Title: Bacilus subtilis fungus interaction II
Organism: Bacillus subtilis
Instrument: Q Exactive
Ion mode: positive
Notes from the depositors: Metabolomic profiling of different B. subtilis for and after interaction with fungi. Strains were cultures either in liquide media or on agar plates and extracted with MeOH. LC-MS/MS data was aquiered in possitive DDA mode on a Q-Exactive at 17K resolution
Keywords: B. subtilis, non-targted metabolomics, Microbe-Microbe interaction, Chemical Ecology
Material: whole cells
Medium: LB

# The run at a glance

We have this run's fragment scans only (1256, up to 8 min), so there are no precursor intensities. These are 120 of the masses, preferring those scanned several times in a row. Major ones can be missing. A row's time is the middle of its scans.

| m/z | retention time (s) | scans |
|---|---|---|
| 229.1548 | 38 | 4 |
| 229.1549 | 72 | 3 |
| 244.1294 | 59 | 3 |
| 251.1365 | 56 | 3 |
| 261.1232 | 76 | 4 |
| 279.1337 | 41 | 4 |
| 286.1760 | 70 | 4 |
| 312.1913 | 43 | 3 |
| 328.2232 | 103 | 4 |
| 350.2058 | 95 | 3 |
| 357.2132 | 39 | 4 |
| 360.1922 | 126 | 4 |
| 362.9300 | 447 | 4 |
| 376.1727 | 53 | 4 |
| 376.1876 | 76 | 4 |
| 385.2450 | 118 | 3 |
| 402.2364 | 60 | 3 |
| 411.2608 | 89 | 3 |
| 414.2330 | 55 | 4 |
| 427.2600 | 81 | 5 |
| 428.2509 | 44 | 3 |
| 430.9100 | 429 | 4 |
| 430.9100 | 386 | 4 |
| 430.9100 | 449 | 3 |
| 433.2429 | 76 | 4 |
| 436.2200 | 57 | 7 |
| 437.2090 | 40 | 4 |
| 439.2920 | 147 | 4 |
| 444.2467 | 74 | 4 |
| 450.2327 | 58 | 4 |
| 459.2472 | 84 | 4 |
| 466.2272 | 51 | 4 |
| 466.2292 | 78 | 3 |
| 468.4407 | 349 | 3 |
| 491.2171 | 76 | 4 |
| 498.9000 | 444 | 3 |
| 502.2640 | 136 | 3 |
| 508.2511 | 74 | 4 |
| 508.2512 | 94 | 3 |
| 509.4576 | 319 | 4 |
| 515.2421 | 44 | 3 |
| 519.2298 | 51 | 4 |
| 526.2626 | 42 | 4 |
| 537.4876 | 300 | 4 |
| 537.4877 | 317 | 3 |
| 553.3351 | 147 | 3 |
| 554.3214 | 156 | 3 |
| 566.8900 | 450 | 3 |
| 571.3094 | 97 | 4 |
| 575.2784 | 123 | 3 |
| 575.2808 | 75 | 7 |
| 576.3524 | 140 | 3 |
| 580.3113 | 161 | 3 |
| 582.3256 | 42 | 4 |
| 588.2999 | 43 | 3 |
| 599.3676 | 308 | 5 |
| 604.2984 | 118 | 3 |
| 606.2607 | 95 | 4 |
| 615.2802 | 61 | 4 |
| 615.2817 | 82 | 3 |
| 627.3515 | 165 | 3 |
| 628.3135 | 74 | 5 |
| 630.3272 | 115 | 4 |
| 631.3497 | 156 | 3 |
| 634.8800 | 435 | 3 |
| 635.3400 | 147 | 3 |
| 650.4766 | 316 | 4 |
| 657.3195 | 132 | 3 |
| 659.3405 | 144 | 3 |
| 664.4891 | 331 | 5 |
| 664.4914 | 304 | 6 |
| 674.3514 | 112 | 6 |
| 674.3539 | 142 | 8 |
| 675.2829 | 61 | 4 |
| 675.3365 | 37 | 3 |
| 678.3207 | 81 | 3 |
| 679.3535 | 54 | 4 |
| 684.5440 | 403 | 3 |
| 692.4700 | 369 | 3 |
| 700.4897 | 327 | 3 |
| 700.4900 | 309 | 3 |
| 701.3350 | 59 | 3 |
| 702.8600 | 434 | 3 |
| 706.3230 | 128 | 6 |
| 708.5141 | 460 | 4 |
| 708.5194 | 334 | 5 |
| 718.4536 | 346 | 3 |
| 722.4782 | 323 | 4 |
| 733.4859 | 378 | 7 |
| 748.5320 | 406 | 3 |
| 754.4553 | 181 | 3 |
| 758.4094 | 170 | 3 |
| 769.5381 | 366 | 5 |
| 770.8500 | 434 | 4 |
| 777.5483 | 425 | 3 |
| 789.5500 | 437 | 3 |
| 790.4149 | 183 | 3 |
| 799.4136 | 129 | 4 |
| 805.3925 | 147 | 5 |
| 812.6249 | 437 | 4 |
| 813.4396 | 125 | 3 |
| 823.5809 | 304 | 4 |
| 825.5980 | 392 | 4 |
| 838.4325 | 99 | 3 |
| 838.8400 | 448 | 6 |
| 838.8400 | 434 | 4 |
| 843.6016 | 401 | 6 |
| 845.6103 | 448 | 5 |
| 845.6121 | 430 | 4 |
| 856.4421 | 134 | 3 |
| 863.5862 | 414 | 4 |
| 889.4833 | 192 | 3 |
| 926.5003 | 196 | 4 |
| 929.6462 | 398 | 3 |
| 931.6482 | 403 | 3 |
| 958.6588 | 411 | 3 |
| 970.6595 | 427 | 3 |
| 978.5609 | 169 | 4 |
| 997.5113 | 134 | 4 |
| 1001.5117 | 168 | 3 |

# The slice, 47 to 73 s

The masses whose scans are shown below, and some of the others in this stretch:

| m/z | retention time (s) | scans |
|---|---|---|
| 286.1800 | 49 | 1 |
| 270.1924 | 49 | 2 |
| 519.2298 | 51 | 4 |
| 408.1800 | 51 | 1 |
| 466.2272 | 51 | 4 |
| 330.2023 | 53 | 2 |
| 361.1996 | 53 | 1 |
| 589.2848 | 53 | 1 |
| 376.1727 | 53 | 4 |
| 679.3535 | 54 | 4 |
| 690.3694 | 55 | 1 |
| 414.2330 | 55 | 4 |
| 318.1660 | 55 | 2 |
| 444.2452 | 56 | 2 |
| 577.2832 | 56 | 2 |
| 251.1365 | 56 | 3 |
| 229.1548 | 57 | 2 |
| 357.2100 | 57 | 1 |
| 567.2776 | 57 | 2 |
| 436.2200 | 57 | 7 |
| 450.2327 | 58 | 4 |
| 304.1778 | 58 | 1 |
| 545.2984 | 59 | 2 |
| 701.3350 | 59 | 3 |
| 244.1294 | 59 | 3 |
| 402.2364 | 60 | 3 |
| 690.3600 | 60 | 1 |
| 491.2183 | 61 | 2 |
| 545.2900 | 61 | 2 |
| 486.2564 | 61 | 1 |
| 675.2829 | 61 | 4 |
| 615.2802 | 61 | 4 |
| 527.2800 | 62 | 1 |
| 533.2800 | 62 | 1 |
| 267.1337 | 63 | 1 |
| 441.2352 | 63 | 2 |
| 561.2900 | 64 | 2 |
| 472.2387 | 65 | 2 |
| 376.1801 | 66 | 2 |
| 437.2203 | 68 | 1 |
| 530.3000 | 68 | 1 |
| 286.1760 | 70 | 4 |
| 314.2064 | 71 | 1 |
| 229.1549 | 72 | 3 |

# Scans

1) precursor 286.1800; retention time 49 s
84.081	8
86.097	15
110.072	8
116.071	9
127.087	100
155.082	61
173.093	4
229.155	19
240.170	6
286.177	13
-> Small ions: 116.071 C5H10NO2+, 86.097 C5H12N+, 84.081 C5H10N+.

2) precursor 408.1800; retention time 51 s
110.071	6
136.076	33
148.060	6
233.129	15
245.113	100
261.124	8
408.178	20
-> [M+H]+ of C19H25N3O7; probably Tyr-Pro-Glu, NC(Cc1ccc(O)cc1)C(=O)N1CCCC1C(=O)NC(CCC(=O)O)C(=O)O or a near isomer. Likely class: Polypeptides.
Fragment ions:
110.071: C5H8N3+
136.076: C8H10NO+
148.060: C5H10NO4+
233.129: C13H17N2O2+
245.113: C10H17N2O5+
261.124: C14H17N2O3+
408.178: C19H26N3O7+ (precursor)

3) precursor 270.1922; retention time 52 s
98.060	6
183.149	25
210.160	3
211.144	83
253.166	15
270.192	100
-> [M+H]+ of C12H23N5O2; a weak lead is cyclo(L-Leu-Arg), CC(C)CC1NC(=O)C(CCCNC(=N)N)NC1=O or something close to it. Likely class: Carboxylic acids and derivatives.
Fragment ions:
98.060: C5H8NO+
183.149: C10H19N2O+ (loss of C2H5N3O)
210.160: C11H20N3O+ (loss of CH4N2O)
211.144: C11H19N2O2+ (loss of CH5N3)
253.166: C12H21N4O2+ (loss of NH3)
270.192: C12H24N5O2+ (precursor)
Ranked candidates for C12H23N5O2 [M+H]+:
cyclo(L-Leu-Arg), CC(C)CC1NC(=O)C(CCCNC(=N)N)NC1=O (0.36)
CCC(C)C1NC(=O)C(CCCNC(=N)N)NC1=O (in silico) (0.08)
not listed (0.56)

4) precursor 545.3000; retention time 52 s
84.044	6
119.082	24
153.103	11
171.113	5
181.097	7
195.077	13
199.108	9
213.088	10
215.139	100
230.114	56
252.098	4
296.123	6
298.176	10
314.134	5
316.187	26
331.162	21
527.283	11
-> Small ions: 119.082 C4H11N2O2+, 84.044 C4H6NO+.

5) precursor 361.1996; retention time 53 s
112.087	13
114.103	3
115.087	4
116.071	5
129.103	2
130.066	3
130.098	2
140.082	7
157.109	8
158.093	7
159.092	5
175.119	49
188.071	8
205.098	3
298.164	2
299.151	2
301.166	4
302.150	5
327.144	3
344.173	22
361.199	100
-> [M+H]+ of C17H24N6O3; a weak lead is N=C(N)NCCCC(N)C(=O)NC(Cc1c[nH]c2ccccc12)C(=O)O or something close to it. Likely class: Carboxylic acids and derivatives.
Fragment ions:
112.087: C5H10N3+
114.103: C5H12N3+
115.087: C5H11N2O+
116.071: C5H10NO2+
129.103: C6H13N2O+
130.066: C9H8N+
130.098: C5H12N3O+
140.082: C6H10N3O+
157.109: C6H13N4O+
158.093: C6H12N3O2+
159.092: C10H11N2+
175.119: C6H15N4O2+
188.071: C11H10NO2+
205.098: C11H13N2O2+
299.151: C16H19N4O2+ (loss of CH6N2O)
301.166: C16H21N4O2+ (loss of CH4N2O)
302.150: C16H20N3O3+ (loss of CH5N3)
344.173: C17H22N5O3+ (loss of NH3)
361.199: C17H25N6O3+ (precursor)

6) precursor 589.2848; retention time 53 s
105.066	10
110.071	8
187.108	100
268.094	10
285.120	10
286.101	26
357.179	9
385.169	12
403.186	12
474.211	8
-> C24H41N6O11+; most likely C24H40N6O11 as [M+H]+. No structure assigned. This scan alone may not settle the call.
Fragment ions:
105.066: C3H9N2O2+
110.071: C5H8N3+
187.108: C8H15N2O3+
268.094: C11H14N3O5+
286.101: C6H16N5O8+
403.186: C21H27N2O6+
474.211: C20H32N3O10+

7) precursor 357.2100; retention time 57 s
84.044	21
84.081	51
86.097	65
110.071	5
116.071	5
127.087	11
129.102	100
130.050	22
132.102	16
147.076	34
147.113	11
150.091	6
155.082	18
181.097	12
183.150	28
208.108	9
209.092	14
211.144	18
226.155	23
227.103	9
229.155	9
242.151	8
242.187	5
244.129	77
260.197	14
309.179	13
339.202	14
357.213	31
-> Small ions: 147.113 C6H15N2O2+, 147.076 C5H11N2O3+, 130.050 C5H8NO3+, 116.071 C5H10NO2+, 86.097 C5H12N+, 84.081 C5H10N+, 84.044 C4H6NO+.

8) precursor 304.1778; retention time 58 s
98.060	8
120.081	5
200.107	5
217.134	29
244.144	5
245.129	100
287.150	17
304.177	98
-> [M+H]+ of C15H21N5O2; probably N=C(N)NCCCC1NC(=O)C(Cc2ccccc2)NC1=O or a near isomer. Likely class: Carboxylic acids and derivatives.
Fragment ions:
98.060: C5H8NO+
120.081: C8H10N+
200.107: C13H14NO+
217.134: C13H17N2O+ (loss of C2H5N3O)
244.144: C14H18N3O+ (loss of CH4N2O)
245.129: C14H17N2O2+ (loss of CH5N3)
287.150: C15H19N4O2+ (loss of NH3)
304.177: C15H22N5O2+ (precursor)

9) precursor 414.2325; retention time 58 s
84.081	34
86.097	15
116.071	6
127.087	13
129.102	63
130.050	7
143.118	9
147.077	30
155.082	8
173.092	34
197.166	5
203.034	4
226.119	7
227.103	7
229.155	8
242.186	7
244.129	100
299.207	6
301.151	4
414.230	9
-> Small ions: 147.077 C5H11N2O3+, 130.050 C5H8NO3+, 116.071 C5H10NO2+, 86.097 C5H12N+, 84.081 C5H10N+.

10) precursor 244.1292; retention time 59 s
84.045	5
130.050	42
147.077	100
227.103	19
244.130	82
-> [M+H]+ of C10H17N3O4; a weak lead is Pro-Gln, NC(=O)CCC(NC(=O)C1CCCN1)C(=O)O or something close to it. Likely class: Carboxylic acids and derivatives.
Fragment ions:
84.045: C4H6NO+
130.050: C5H8NO3+
147.077: C5H11N2O3+ (loss of C5H7NO)
227.103: C10H15N2O4+ (loss of NH3)
244.130: C10H18N3O4+ (precursor)

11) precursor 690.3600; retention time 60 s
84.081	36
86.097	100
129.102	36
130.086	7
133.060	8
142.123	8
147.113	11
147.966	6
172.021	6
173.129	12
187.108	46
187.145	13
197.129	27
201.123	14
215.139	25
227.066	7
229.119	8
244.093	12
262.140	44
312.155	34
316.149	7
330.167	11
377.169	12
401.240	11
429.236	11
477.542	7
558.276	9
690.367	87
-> Small ions: 86.097 C5H12N+, 84.081 C5H10N+.

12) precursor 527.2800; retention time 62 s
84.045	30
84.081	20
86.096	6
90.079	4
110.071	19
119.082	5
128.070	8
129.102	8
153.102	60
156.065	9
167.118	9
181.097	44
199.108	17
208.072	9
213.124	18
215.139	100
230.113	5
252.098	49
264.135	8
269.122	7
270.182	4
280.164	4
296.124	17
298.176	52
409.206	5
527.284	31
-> Best ion formula, uncertain: C23H39N6O8+.
Fragment ions:
84.045: C4H6NO+
84.081: C5H10N+
86.096: C5H12N+
110.071: C5H8N3+
119.082: C4H11N2O2+
128.070: C6H10NO2+
129.102: C6H13N2O+
153.102: C8H13N2O+
156.065: C7H10NO3+
167.118: C9H15N2O+
181.097: C9H13N2O2+
199.108: C9H15N2O3+
208.072: C9H10N3O3+
213.124: C10H17N2O3+
215.139: C10H19N2O3+
230.113: C9H16N3O4+
252.098: C11H14N3O4+
264.135: C13H18N3O3+
270.182: C13H24N3O3+
296.124: C13H18N3O5+
298.176: C14H24N3O4+
527.284: C23H39N6O8+ (precursor)

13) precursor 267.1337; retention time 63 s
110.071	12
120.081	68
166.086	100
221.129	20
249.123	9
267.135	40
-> [M+H]+ of C13H18N2O4; probably H-Thr-Phe-OH, CC(O)C(N)C(=O)NC(Cc1ccccc1)C(=O)O or a near isomer. Likely class: Carboxylic acids and derivatives.
Fragment ions:
120.081: C8H10N+
166.086: C9H12NO2+
221.129: C12H17N2O2+ (loss of CH2O2)
249.123: C13H17N2O3+ (loss of H2O)
267.135: C13H19N2O4+ (precursor)

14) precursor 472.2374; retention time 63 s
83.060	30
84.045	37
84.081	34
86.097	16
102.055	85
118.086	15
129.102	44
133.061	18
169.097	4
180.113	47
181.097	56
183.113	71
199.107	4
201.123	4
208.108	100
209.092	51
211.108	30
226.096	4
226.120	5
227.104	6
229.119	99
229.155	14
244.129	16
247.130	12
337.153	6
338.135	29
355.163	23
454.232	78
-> C20H34N5O8+; most likely C20H33N5O8 as [M+H]+. No structure assigned.
Fragment ions:
83.060: C4H7N2+
84.045: C4H6NO+
84.081: C5H10N+
86.097: C5H12N+
102.055: C4H8NO2+
118.086: C5H12NO2+
129.102: C6H13N2O+
133.061: C4H9N2O3+
169.097: C8H13N2O2+
180.113: C9H14N3O+
181.097: C9H13N2O2+
183.113: C9H15N2O2+
199.107: C9H15N2O3+
208.108: C10H14N3O2+
209.092: C10H13N2O3+
211.108: C10H15N2O3+
227.104: C10H15N2O4+
229.119: C10H17N2O4+
229.155: C11H21N2O3+
244.129: C10H18N3O4+
247.130: C10H19N2O5+
338.135: C15H20N3O6+
355.163: C15H23N4O6+
454.232: C20H32N5O7+ (loss of H2O)
Ranked candidates for C20H33N5O8 [M+H]+:
CC(C)C(NC(=O)C(CCC(=O)O)NC(=O)C1CCCN1C(=O)C(N)CCC(N)=O)C(=O)O (in silico) (0.13)
CC(C)C(NC(=O)C(CCC(=O)O)NC(=O)C(CCC(N)=O)NC(=O)C1CCCN1)C(=O)O (in silico) (0.03)
not listed (0.84)

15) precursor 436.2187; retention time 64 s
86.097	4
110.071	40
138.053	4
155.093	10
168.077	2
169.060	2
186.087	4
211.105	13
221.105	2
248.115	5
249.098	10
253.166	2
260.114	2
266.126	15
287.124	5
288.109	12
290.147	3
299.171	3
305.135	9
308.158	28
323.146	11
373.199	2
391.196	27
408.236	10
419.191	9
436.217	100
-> Mass differences fit NH3 to 419.191, CH3NO to 391.196. Small ions: 86.097 C5H12N+.

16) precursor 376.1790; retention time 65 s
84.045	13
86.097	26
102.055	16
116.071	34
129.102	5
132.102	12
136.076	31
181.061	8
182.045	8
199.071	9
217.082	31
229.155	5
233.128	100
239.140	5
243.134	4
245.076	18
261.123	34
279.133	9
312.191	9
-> Small ions: 116.071 C5H10NO2+, 102.055 C4H8NO2+, 86.097 C5H12N+, 84.045 C4H6NO+.

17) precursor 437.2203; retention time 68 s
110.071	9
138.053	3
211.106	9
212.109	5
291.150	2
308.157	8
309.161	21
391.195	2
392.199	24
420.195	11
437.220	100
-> C18H31N5NaO6+; most likely C18H31N5O6 as [M+Na]+. No structure assigned. Likely class: Polypeptides. The selected precursor is its M+1 isotope peak.

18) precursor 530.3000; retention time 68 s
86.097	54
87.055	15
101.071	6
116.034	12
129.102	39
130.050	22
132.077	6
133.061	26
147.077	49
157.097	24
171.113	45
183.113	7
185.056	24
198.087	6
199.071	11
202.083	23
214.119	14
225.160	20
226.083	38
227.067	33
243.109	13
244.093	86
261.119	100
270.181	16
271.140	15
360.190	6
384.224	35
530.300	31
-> Small ions: 147.077 C5H11N2O3+, 130.050 C5H8NO3+, 116.034 C4H6NO3+, 101.071 C4H9N2O+, 87.055 C3H7N2O+, 86.097 C5H12N+.

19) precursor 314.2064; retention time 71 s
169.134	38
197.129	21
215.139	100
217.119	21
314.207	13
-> [M+H]+ of C15H27N3O4; a weak lead is Val-Pro-Val, CC(C)C(N)C(=O)N1CCCC1C(=O)NC(C(=O)O)C(C)C or something close to it.
Fragment ions:
169.134: C9H17N2O+
197.129: C10H17N2O2+
215.139: C10H19N2O3+ (loss of C5H9NO)
217.119: C9H17N2O4+ (loss of C6H11N)
314.207: C15H28N3O4+ (precursor)

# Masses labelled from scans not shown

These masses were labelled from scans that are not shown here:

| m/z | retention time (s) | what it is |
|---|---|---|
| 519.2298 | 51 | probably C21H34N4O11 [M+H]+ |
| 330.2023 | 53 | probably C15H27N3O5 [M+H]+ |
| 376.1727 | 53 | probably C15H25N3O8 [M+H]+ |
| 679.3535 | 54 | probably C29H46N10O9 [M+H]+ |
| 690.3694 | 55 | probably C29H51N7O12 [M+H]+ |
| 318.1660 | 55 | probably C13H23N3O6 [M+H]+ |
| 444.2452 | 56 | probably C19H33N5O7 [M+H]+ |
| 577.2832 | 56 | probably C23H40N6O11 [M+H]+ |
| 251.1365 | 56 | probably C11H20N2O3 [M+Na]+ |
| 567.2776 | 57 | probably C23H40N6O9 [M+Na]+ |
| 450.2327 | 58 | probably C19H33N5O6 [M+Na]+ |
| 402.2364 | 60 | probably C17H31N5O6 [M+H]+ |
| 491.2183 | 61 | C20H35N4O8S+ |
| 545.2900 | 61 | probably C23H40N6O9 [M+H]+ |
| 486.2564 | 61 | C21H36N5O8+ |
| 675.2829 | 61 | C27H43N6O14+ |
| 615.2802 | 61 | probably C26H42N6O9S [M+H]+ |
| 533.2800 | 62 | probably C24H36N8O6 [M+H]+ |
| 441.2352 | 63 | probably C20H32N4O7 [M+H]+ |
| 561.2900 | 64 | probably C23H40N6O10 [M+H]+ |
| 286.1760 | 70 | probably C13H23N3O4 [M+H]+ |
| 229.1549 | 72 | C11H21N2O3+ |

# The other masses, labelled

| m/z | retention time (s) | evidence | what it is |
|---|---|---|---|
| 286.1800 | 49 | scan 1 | unlabelled |
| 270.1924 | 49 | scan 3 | tentatively cyclo(L-Leu-Arg) or an isomer, C12H23N5O2 [M+H]+ |
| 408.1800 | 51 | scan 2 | likely Tyr-Pro-Glu or an isomer, C19H25N3O7 [M+H]+ |
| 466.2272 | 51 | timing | probably [M+Na]+ of the molecule that gives 444.2452 (C19H33N5O7) |
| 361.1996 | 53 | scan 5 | tentatively N=C(N)NCCCC(N)C(=O)NC(Cc1c[nH]c2ccccc12)C(=O)O or an isomer, C17H24N6O3 [M+H]+ |
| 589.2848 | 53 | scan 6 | probably C24H40N6O11 [M+H]+ |
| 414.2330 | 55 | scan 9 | unlabelled |
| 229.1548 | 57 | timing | probably [M+H]+ of the molecule that gives 251.1365 (C11H20N2O3) |
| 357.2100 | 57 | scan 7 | unlabelled |
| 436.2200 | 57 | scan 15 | unlabelled |
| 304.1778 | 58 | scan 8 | likely N=C(N)NCCCC1NC(=O)C(Cc2ccccc2)NC1=O or an isomer, C15H21N5O2 [M+H]+ |
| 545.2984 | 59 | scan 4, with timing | probably [M+H]+ of the molecule that gives 567.2776 (C23H40N6O9) |
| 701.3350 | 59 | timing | probably [M+Na]+ of the molecule that gives 679.3535 (C29H46N10O9) |
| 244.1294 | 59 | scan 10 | tentatively Pro-Gln or an isomer, C10H17N3O4 [M+H]+ |
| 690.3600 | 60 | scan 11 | unlabelled |
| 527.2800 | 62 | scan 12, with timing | probably [M+H-H2O]+ of the molecule that gives 545.2900 (C23H40N6O9) |
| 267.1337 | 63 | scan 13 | likely H-Thr-Phe-OH or an isomer, C13H18N2O4 [M+H]+ |
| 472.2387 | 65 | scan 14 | probably C20H33N5O8 [M+H]+ |
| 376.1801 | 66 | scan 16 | unlabelled |
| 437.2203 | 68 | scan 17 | perhaps an isotope peak of C18H31N5NaO6+ |
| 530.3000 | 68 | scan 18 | unlabelled |
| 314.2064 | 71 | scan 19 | tentatively Val-Pro-Val or an isomer, C15H27N3O4 [M+H]+ |

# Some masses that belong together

- At 54 s, 2 masses probably come from one molecule, C29H46N10O9: 679.3535 [M+H]+ and 701.3350 [M+Na]+.
- At 56 s, 2 masses probably come from one molecule, C19H33N5O7: 444.2452 [M+H]+ and 466.2272 [M+Na]+.
- At 56 s, 2 masses probably come from one molecule, C11H20N2O3: 251.1365 [M+Na]+ and 229.1548 [M+H]+.
- At 57 s, 2 masses probably come from one molecule, C23H40N6O9: 567.2776 [M+Na]+ and 545.2984 [M+H]+.
- At 61 s, 2 masses probably come from one molecule, C23H40N6O9: 545.2900 [M+H]+ and 527.2800 [M+H-H2O]+.